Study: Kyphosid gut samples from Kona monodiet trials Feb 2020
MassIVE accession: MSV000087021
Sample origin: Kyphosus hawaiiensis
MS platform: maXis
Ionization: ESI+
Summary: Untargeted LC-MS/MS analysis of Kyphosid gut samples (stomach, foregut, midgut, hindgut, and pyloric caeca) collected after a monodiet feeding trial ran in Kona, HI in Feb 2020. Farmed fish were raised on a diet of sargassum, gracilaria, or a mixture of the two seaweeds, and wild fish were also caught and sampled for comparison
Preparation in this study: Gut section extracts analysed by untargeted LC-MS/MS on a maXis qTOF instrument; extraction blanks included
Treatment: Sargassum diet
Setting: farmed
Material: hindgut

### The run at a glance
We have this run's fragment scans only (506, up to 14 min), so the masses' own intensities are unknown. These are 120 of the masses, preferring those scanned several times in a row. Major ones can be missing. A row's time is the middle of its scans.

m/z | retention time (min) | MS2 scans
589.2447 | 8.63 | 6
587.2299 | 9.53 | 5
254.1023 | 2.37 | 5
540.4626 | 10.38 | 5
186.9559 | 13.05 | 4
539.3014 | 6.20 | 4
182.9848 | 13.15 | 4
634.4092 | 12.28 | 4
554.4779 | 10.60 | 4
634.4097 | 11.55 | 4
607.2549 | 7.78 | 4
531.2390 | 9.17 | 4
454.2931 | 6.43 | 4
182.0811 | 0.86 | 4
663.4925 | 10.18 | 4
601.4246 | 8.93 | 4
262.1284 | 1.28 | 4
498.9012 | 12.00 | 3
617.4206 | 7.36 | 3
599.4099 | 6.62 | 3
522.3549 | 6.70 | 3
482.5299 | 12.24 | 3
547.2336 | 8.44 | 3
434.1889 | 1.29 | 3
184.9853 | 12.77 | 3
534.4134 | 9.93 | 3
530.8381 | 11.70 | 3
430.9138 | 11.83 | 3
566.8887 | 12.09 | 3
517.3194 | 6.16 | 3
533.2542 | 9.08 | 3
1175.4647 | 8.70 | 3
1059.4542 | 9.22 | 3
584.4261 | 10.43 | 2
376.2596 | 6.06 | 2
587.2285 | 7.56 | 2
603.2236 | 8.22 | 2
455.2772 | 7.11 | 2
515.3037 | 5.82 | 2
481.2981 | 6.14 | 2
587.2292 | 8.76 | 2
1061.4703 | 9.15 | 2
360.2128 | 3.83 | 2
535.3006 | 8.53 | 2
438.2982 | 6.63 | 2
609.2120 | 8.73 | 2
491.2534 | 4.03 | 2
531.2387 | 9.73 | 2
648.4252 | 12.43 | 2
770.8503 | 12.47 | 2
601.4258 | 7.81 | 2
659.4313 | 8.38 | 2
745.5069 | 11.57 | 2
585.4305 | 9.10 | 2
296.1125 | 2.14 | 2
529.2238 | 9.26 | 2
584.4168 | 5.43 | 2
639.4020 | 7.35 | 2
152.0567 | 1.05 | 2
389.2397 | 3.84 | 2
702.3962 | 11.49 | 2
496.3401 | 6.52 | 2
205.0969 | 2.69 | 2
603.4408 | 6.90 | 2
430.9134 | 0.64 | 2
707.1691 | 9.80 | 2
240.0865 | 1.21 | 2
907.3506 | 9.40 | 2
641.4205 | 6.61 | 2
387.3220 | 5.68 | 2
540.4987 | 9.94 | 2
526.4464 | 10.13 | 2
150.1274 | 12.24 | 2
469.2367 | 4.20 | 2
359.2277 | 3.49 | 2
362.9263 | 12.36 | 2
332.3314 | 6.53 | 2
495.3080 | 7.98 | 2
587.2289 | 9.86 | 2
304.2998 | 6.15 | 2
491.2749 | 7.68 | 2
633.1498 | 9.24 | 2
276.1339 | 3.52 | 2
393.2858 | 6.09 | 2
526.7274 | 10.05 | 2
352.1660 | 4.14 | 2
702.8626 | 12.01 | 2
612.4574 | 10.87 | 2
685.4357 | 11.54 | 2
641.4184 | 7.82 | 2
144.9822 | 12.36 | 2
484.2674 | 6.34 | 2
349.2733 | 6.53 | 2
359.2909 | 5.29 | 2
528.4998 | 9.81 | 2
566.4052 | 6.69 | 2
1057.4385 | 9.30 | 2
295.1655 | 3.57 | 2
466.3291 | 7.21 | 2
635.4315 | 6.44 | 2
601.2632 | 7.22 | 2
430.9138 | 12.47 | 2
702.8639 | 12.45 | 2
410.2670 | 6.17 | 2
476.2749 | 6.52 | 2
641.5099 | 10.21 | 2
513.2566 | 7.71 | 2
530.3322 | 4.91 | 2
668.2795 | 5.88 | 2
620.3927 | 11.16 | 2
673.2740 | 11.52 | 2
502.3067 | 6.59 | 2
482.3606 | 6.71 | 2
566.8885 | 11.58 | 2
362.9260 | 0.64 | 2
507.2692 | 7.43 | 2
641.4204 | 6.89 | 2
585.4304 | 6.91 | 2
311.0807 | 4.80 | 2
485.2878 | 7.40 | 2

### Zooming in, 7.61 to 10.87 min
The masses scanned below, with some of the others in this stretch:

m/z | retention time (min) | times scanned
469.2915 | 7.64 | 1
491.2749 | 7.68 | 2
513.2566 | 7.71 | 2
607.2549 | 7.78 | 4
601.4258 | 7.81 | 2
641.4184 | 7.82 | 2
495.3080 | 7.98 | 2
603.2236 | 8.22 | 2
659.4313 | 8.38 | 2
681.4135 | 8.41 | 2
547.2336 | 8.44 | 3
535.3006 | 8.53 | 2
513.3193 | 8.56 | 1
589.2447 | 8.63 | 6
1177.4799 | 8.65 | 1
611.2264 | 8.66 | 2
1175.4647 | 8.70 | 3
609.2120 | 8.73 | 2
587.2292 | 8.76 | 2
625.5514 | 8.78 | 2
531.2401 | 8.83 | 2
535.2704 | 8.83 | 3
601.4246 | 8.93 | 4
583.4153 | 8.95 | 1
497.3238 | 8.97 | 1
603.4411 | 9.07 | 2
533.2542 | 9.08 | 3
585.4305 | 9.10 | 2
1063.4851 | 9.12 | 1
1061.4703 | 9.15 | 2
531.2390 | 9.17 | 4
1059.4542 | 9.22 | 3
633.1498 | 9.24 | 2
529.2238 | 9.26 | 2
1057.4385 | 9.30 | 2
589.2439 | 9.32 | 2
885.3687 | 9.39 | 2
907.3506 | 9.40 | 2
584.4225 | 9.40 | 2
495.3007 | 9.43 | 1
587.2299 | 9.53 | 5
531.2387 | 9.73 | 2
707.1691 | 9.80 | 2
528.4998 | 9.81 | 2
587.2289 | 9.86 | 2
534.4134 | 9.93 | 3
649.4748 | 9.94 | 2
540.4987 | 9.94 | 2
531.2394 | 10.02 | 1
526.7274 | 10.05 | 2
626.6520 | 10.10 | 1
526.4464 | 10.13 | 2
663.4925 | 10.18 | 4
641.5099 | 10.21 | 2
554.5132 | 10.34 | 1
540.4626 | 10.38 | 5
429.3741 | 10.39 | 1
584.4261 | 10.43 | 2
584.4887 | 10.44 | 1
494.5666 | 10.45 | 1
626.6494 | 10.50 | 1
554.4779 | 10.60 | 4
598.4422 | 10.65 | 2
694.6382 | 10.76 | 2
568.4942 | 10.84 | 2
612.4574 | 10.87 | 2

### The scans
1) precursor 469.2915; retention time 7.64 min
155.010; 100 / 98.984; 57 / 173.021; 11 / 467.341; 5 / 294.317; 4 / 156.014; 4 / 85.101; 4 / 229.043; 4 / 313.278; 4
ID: A weak lead: LPG O-16:1, C22H45O8P, [M+H]+. (p = 0.69).
Fragment ions: 98.984 H4O4P+; 155.010 C3H8O5P+; 173.021 C3H10O6P+

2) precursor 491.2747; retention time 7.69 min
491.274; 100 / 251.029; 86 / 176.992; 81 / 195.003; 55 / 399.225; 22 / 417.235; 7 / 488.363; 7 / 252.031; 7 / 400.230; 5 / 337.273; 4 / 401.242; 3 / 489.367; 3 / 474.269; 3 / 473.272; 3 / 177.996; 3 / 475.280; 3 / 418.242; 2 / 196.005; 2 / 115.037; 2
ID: Elutes with scan 1, and the two masses fit one molecule, C22H45O8P, as [M+H]+ there and [M+Na]+ here. A weak lead: LPG O-16:1, C22H45O8P, [M+Na]+. (p = 0.70).
Fragment ions: 176.992 C3H7NaO5P+; 195.003 C3H9NaO6P+; 251.029 C6H13NaO7P+; 337.273 C19H38NaO3+; 491.274 C22H45NaO8P+ (precursor)

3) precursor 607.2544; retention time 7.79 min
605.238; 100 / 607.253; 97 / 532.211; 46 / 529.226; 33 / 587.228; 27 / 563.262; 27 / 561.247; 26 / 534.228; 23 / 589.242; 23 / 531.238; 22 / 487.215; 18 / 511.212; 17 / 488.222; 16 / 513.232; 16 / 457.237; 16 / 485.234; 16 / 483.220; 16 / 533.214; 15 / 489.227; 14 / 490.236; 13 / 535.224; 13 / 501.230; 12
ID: Ion C35H35N4O6+, likely [M+H]+ of C35H34N4O6; structure open.

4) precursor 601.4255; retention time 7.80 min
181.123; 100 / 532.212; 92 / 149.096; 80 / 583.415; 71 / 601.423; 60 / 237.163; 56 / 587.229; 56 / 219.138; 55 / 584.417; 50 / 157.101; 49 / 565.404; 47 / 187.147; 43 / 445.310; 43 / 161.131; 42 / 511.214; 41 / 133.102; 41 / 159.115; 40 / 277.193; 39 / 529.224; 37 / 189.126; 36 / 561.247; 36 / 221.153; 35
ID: Best ion formula, uncertain: C40H57O4+. This scan alone may not settle the call.

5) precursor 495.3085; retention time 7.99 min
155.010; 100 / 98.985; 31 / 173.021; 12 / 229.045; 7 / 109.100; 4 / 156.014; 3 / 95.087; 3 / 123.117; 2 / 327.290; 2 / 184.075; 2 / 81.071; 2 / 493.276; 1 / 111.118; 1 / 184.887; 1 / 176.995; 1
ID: Ion C24H48O8P+, likely [M+H]+ of C24H47O8P; structure open. (p = 0.98). Likely class: Glycerophospholipids.
Fragment ions: 98.985 H4O4P+; 155.010 C3H8O5P+; 173.021 C3H10O6P+

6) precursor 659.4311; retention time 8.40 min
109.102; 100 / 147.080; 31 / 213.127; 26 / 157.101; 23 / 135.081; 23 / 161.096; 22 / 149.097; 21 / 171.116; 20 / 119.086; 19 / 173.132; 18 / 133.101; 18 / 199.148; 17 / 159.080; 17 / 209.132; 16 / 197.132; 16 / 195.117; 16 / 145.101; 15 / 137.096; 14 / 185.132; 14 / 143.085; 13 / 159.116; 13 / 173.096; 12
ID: [M+H]+ of Fucoxanthin (C42H58O6); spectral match. C(C=CC=C(C)C=CC=C(C)C(=O)CC12OC1(C)CC(O)CC2(C)C)=C(C)C=CC=C(C)C=C=C1C(C)(C)CC(OC(C)=O)CC1(C)O A positional isomer or stereoisomer could give the same spectrum. Class: Prenol lipids.
Fragment ions: 109.102 C8H13+; 119.086 C9H11+; 133.101 C10H13+; 135.081 C9H11O+; 137.096 C9H13O+; 143.085 C11H11+; 145.101 C11H13+; 147.080 C10H11O+; 149.097 C10H13O+; 157.101 C12H13+; 159.080 C11H11O+; 161.096 C11H13O+; 171.116 C13H15+; 173.096 C12H13O+; 185.132 C14H17+; 195.117 C15H15+; 199.148 C15H19+; 209.132 C16H17+

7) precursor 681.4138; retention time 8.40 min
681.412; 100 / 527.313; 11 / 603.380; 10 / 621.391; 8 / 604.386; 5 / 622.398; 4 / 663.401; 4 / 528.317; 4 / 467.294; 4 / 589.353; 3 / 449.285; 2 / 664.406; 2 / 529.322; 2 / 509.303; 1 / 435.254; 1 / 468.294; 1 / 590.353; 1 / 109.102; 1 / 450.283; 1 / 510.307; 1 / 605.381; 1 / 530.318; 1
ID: Elutes with scan 6, and the two masses fit one molecule, C42H58O6, as [M+H]+ there and [M+Na]+ here. Likely Fucoxanthin, CC(=O)OC1CC(C)(C)C(=C=CC(C)=CC=CC(C)=CC=CC=C(C)C=CC=C(C)C(=O)CC23OC2(C)CC(O)CC3(C)C)C(C)(O)C1 (C42H58O6, [M+Na]+). (p = 0.81). Likely class: Prenol lipids.
Structure candidates for C42H58O6 [M+Na]+, most likely first: Fucoxanthin, CC(=O)OC1CC(C)(C)C(=C=CC(C)=CC=CC(C)=CC=CC=C(C)C=CC=C(C)C(=O)CC23OC2(C)CC(O)CC3(C)C)C(C)(O)C1 (0.81); CC(=O)OC1CC(C)(C)C2(C=CC(C)=CC=CC(C)=CC=CC=C(C)C=CC=C(C)C(=O)CC34OC3(C)CC(O)CC4(C)C)OC2(C)C1 (0.03); other (0.16)
Fragment ions: 109.102 C8H13+; 435.254 C28H35O4+; 449.285 C33H37O+; 509.303 C33H42NaO3+; 527.313 C33H44NaO4+; 605.381 C36H54NaO6+; 621.391 C40H54NaO4+; 681.412 C42H58NaO6+ (precursor)

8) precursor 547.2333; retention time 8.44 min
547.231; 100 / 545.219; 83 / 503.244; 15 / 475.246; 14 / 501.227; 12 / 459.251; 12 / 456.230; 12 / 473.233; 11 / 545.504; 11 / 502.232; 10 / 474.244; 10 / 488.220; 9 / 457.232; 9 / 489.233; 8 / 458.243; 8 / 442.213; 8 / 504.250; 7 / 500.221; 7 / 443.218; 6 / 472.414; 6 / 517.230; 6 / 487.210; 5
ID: Precursor loses CO2 to 503.244, C2H2O3 to 473.233.

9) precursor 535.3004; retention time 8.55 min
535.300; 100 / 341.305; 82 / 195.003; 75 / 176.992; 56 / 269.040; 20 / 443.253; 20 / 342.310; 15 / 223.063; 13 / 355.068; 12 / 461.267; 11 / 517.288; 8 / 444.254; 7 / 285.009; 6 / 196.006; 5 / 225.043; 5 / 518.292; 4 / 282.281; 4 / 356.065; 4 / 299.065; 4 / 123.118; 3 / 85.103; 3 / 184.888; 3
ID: Likely the lipid LPG 18:0 (C24H49O9P, [M+Na]+). (p = 0.87).
Fragment ions: 176.992 C3H7NaO5P+; 195.003 C3H9NaO6P+; 341.305 C21H41O3+; 443.253 C21H41NaO6P+; 461.267 C23H42O7P+; 535.300 C24H49NaO9P+ (precursor)

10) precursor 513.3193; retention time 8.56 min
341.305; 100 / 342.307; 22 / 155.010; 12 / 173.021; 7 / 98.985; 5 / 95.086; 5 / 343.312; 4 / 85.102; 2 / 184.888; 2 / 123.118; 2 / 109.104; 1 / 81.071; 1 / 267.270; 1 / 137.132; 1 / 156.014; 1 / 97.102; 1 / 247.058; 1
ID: Elutes with scan 9, and together they fit one molecule, C24H49O9P, as [M+Na]+ there and [M+H]+ here. Likely the lipid LPG 18:0 (C24H49O9P, [M+H]+). (p = 0.74).
Fragment ions: 95.086 C7H11+; 98.985 H4O4P+; 155.010 C3H8O5P+; 173.021 C3H10O6P+; 341.305 C21H41O3+

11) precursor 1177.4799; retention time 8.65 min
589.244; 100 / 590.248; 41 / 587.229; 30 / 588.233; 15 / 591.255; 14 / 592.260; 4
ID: Best ion formula, uncertain: C70H65N8O10+. This ion alone may not settle the call. Much of the strong signal is not assigned to this ion.

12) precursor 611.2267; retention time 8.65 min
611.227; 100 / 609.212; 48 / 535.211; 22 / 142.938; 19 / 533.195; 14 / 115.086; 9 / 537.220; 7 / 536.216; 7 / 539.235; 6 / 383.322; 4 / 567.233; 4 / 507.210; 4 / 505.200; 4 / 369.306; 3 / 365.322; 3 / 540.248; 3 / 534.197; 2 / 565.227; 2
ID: Best ion formula, uncertain: C35H32N4NaO5+. This ion alone may not settle the call.

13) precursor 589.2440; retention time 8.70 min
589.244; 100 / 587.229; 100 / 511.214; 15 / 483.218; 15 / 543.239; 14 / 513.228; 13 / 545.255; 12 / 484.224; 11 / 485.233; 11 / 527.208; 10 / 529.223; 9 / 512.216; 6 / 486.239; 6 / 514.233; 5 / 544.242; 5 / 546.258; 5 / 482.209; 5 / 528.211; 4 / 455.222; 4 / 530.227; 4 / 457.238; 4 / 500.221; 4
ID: Best ion formula, uncertain: C35H33N4O5+.

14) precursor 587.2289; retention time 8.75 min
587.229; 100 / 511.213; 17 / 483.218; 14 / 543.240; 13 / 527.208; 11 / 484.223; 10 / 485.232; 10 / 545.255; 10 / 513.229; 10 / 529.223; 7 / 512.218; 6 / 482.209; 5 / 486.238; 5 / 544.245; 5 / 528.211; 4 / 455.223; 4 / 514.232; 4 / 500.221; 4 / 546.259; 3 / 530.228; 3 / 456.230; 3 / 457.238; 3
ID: Precursor loses CO2 to 543.240, C2H4O2 to 527.208, C2H2O3 to 513.229.

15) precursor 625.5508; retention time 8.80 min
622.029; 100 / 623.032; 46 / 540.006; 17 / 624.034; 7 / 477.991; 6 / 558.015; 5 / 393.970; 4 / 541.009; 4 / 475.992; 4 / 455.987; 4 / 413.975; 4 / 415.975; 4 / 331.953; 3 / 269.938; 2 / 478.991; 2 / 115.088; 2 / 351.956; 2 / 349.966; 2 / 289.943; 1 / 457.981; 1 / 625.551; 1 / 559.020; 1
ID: The ion is C37H73N2O5+. Much of the strong signal is not assigned to this ion.

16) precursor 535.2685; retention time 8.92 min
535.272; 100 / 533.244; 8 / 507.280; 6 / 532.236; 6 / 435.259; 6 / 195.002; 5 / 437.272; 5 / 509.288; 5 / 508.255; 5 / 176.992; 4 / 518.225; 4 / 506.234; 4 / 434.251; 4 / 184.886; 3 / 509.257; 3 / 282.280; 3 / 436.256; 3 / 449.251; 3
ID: Best ion formula, uncertain: C32H39O7+. This ion alone may not settle the call.

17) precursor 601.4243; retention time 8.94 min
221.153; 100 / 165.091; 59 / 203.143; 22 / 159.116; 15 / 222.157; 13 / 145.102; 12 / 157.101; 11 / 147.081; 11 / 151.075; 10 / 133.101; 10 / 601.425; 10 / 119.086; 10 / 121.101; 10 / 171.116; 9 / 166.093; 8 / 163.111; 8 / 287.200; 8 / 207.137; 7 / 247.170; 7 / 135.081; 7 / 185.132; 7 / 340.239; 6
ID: The ion is C40H57O4+. (p = 1.00). Likely class: Prenol lipids.
Fragment ions: 119.086 C9H11+; 121.101 C9H13+; 133.101 C10H13+; 135.081 C9H11O+; 145.102 C11H13+; 147.081 C10H11O+; 151.075 C9H11O2+; 157.101 C12H13+; 159.116 C12H15+; 165.091 C10H13O2+; 185.132 C14H17+; 203.143 C14H19O+; 221.153 C14H21O2+; 247.170 C16H23O2+; 601.425 C40H57O4+ (precursor)

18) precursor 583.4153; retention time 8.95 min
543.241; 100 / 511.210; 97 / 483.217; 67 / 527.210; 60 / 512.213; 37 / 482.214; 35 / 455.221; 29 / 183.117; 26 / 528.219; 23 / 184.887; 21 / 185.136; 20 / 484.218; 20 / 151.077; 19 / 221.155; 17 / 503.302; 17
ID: Best ion formula, uncertain: C40H55O3+. This scan alone may not settle the call. Much of the strong signal is not assigned to this ion.

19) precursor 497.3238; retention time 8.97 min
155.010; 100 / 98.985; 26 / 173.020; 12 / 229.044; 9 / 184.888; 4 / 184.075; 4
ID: Lipid LPG O-18:1 (C24H49O8P, [M+H]+); chains and positions are not fixed. (p = 0.92).
Fragment ions: 98.985 H4O4P+; 155.010 C3H8O5P+

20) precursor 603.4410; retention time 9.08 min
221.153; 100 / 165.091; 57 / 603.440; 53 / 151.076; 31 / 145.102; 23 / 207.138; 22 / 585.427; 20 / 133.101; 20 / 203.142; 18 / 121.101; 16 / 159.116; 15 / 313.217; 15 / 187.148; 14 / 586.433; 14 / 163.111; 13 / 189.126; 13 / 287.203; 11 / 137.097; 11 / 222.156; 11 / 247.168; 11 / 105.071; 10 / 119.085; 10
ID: Best ion formula, uncertain: C40H59O4+. (p = 0.89). Likely class: Prenol lipids.
Fragment ions: 105.071 C8H9+; 119.085 C9H11+; 121.101 C9H13+; 133.101 C10H13+; 137.097 C9H13O+; 145.102 C11H13+; 151.076 C9H11O2+; 165.091 C10H13O2+; 187.148 C14H19+; 207.138 C13H19O2+; 313.217 C21H29O2+; 603.440 C40H59O4+ (precursor)

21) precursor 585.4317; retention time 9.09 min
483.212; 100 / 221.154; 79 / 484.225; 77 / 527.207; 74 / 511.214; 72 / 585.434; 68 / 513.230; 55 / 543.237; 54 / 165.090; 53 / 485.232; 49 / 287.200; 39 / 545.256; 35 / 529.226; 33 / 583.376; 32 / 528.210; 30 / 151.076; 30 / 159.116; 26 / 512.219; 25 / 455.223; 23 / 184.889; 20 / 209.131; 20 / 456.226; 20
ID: Best ion formula, uncertain: C40H57O3+. This scan alone may not settle the call. Much of the strong signal is not assigned to this ion.

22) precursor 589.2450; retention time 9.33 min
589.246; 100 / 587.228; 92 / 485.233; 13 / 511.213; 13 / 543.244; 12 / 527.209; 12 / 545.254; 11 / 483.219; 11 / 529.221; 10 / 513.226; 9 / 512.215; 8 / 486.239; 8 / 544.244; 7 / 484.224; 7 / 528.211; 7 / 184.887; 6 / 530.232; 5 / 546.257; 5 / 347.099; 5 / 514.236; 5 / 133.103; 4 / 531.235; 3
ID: Best ion formula, uncertain: C35H33N4O5+.

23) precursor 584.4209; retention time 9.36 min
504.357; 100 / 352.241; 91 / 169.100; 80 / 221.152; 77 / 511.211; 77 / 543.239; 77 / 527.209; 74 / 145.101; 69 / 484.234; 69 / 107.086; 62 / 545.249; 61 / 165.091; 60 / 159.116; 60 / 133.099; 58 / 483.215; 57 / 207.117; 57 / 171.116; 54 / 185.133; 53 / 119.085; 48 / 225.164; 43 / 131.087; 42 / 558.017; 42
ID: Small ions: 107.086 C8H11+.

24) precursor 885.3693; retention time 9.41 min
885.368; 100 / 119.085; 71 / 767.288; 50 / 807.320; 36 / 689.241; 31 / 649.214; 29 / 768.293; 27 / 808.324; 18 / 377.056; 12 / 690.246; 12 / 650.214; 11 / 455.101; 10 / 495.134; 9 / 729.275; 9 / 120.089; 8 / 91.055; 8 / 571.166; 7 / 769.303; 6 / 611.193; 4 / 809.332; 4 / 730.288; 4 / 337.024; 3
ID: [M+H]+ of C53H58O8P2; best candidate, uncertain: CC(C)(c1ccccc1)c1ccc(OP2(=O)OCC3(CO2)COP(=O)(Oc2ccc(C(C)(C)c4ccccc4)cc2C(C)(C)c2ccccc2)OC3)c(C(C)(C)c2ccccc2)c1. (p = 0.55).
Structure candidates for C53H58O8P2 [M+H]+, most likely first: CC(C)(c1ccccc1)c1ccc(OP2(=O)OCC3(CO2)COP(=O)(Oc2ccc(C(C)(C)c4ccccc4)cc2C(C)(C)c2ccccc2)OC3)c(C(C)(C)c2ccccc2)c1 (0.55); other (0.45)
Fragment ions: 91.055 C7H7+; 119.085 C9H11+; 337.024 C11H15O8P2+; 377.056 C14H19O8P2+; 495.134 C23H29O8P2+; 571.166 C29H33O8P2+; 611.193 C39H33O3P2+; 650.214 C42H36O3P2+•; 729.275 C41H47O8P2+; 768.293 C51H46O3P2+•; 769.303 C51H47O3P2+; 885.368 C53H59O8P2+ (precursor)

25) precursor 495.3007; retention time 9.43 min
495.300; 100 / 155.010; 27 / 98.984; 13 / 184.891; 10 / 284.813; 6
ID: The ion is C29H45NaO3P+. This ion alone may not settle the call.

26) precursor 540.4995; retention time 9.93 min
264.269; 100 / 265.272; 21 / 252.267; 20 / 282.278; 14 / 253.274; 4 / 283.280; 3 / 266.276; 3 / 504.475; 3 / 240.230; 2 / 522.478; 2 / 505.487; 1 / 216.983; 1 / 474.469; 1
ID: The ion is C33H66NO4+. (p = 1.00). Likely class: Sphingolipids.
Fragment ions: 264.269 C18H34N+

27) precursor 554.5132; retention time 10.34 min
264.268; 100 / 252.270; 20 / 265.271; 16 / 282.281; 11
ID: Ion C34H68NO4+, likely [M+H]+ of C34H67NO4; structure open. (p = 0.99). Likely class: Sphingolipids.
Fragment ions: 252.270 C17H34N+; 264.268 C18H34N+; 282.281 C18H36NO+

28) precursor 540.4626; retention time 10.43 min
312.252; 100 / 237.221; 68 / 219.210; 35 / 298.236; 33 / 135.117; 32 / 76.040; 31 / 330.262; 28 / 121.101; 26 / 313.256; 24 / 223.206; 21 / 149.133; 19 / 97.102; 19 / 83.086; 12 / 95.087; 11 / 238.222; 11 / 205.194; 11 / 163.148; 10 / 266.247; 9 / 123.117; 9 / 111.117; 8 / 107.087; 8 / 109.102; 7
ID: The ion is C32H62NO5+. This scan alone may not settle the call.

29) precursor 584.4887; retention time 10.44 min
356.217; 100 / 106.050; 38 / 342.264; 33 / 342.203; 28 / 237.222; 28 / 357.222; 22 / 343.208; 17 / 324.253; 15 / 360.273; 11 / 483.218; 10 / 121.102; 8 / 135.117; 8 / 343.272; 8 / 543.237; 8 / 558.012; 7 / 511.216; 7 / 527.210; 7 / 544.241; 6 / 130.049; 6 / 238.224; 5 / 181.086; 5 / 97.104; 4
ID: Small ions: 135.117 C10H15+, 121.102 C9H13+, 106.050 C3H8NO3+.

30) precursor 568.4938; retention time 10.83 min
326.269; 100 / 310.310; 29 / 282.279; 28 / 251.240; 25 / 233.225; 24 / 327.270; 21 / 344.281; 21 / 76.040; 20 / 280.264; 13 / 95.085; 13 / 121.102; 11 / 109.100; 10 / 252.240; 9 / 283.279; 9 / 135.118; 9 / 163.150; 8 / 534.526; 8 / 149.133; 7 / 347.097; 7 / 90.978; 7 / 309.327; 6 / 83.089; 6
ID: The ion is C34H66NO5+.

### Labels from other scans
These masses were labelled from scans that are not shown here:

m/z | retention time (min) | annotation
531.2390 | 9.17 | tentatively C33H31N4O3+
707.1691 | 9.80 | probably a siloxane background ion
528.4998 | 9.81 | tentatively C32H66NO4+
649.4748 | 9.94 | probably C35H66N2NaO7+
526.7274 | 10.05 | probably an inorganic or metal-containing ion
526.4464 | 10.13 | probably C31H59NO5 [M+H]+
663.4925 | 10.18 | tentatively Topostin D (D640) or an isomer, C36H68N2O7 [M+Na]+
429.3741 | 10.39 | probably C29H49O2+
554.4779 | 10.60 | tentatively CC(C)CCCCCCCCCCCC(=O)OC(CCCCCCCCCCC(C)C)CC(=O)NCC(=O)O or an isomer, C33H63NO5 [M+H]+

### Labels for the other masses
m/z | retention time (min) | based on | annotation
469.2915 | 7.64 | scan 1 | tentatively LPG O-16:1, C22H45O8P [M+H]+
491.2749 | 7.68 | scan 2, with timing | probably [M+Na]+ of the molecule that gives 469.2915 (tentatively LPG O-16:1)
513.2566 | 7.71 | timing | probably [M+2Na-H]+ of the molecule that gives 469.2915 (tentatively LPG O-16:1)
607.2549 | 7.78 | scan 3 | probably C35H34N4O6 [M+H]+
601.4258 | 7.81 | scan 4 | tentatively C40H57O4+
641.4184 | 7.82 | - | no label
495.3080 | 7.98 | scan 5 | probably C24H47O8P [M+H]+
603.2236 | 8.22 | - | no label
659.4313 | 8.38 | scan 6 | putatively Fucoxanthin, C42H58O6 [M+H]+
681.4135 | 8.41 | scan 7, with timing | probably [M+Na]+ of the molecule that gives 659.4313 (putatively Fucoxanthin)
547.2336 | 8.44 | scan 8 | no label
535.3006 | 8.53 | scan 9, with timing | probably [M+Na]+ of the molecule that gives 513.3193 (likely LPG 18:0)
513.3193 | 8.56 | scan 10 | likely LPG 18:0, C24H49O9P [M+H]+
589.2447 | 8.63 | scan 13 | tentatively C35H33N4O5+
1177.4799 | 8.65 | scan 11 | tentatively C70H65N8O10+ (the spectrum may be mixed)
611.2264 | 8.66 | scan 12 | tentatively C35H32N4NaO5+
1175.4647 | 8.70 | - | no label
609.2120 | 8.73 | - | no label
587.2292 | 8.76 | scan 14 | no label
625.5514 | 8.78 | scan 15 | probably C37H73N2O5+ (the spectrum may be mixed)
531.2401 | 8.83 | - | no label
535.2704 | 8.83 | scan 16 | tentatively C32H39O7+
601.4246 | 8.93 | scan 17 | C40H57O4+
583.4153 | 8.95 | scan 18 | tentatively C40H55O3+ (the spectrum may be mixed)
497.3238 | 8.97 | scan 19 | LPG O-18:1, C24H49O8P [M+H]+
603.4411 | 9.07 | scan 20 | tentatively C40H59O4+
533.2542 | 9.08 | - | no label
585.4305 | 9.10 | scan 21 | tentatively C40H57O3+ (the spectrum may be mixed)
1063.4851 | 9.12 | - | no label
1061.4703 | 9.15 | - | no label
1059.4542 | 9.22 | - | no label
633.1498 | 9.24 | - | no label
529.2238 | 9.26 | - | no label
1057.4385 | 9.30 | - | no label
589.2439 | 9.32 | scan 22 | tentatively C35H33N4O5+
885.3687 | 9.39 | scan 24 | tentatively CC(C)(c1ccccc1)c1ccc(OP2(=O)OCC3(CO2)COP(=O)(Oc2ccc(C(C)(C)c4ccccc4)cc2C(C)(C)c2ccccc2)OC3)c(C(C)(C)c2ccccc2)c1, C53H58O8P2 [M+H]+, usually a lab contaminant
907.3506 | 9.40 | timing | probably [M+Na]+ of the molecule that gives 885.3687 (C53H58O8P2), usually a lab contaminant
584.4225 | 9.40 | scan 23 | no label
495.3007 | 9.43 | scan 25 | probably C29H45NaO3P+
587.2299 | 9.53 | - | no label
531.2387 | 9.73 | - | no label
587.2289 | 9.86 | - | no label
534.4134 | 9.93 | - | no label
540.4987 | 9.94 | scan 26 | C33H66NO4+
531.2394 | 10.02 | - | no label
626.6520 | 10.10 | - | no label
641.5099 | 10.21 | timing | probably [M+H]+ of the molecule that gives 663.4925 (tentatively Topostin D (D640) or an isomer)
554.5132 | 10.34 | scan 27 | probably C34H67NO4 [M+H]+
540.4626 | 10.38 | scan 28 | probably C32H62NO5+
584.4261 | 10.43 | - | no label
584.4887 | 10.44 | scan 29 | no label
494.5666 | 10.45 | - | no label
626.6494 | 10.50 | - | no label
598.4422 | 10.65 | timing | probably [M+2Na-H]+ of the molecule that gives 554.4779 (C33H63NO5)
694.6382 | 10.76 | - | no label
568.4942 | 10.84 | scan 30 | probably C34H66NO5+
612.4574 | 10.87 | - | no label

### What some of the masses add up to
- At 7.64 min, 3 masses probably come from one molecule, tentatively LPG O-16:1 (C22H45O8P): 469.2915 [M+H]+, 491.2749 [M+Na]+ and 513.2566 [M+2Na-H]+.
- At 8.38 min, 2 masses probably come from one molecule, putatively Fucoxanthin (C42H58O6): 659.4313 [M+H]+ and 681.4135 [M+Na]+.
- At 8.56 min, 2 masses probably come from one molecule, likely LPG 18:0 (C24H49O9P): 513.3193 [M+H]+ and 535.3006 [M+Na]+.
- At 9.39 min, 2 masses probably come from one molecule, tentatively CC(C)(c1ccccc1)c1ccc(OP2(=O)OCC3(CO2)COP(=O)(Oc2ccc(C(C)(C)c4ccccc4)cc2C(C)(C)c2ccccc2)OC3)c(C(C)(C)c2ccccc2)c1 (C53H58O8P2), usually a lab contaminant: 885.3687 [M+H]+ and 907.3506 [M+Na]+.
- At 10.18 min, 2 masses probably come from one molecule, tentatively Topostin D (D640) or an isomer (C36H68N2O7): 663.4925 [M+Na]+ and 641.5099 [M+H]+.
- At 10.60 min, 2 masses probably come from one molecule, tentatively CC(C)CCCCCCCCCCCC(=O)OC(CCCCCCCCCCC(C)C)CC(=O)NCC(=O)O or an isomer (C33H63NO5): 554.4779 [M+H]+ and 598.4422 [M+2Na-H]+.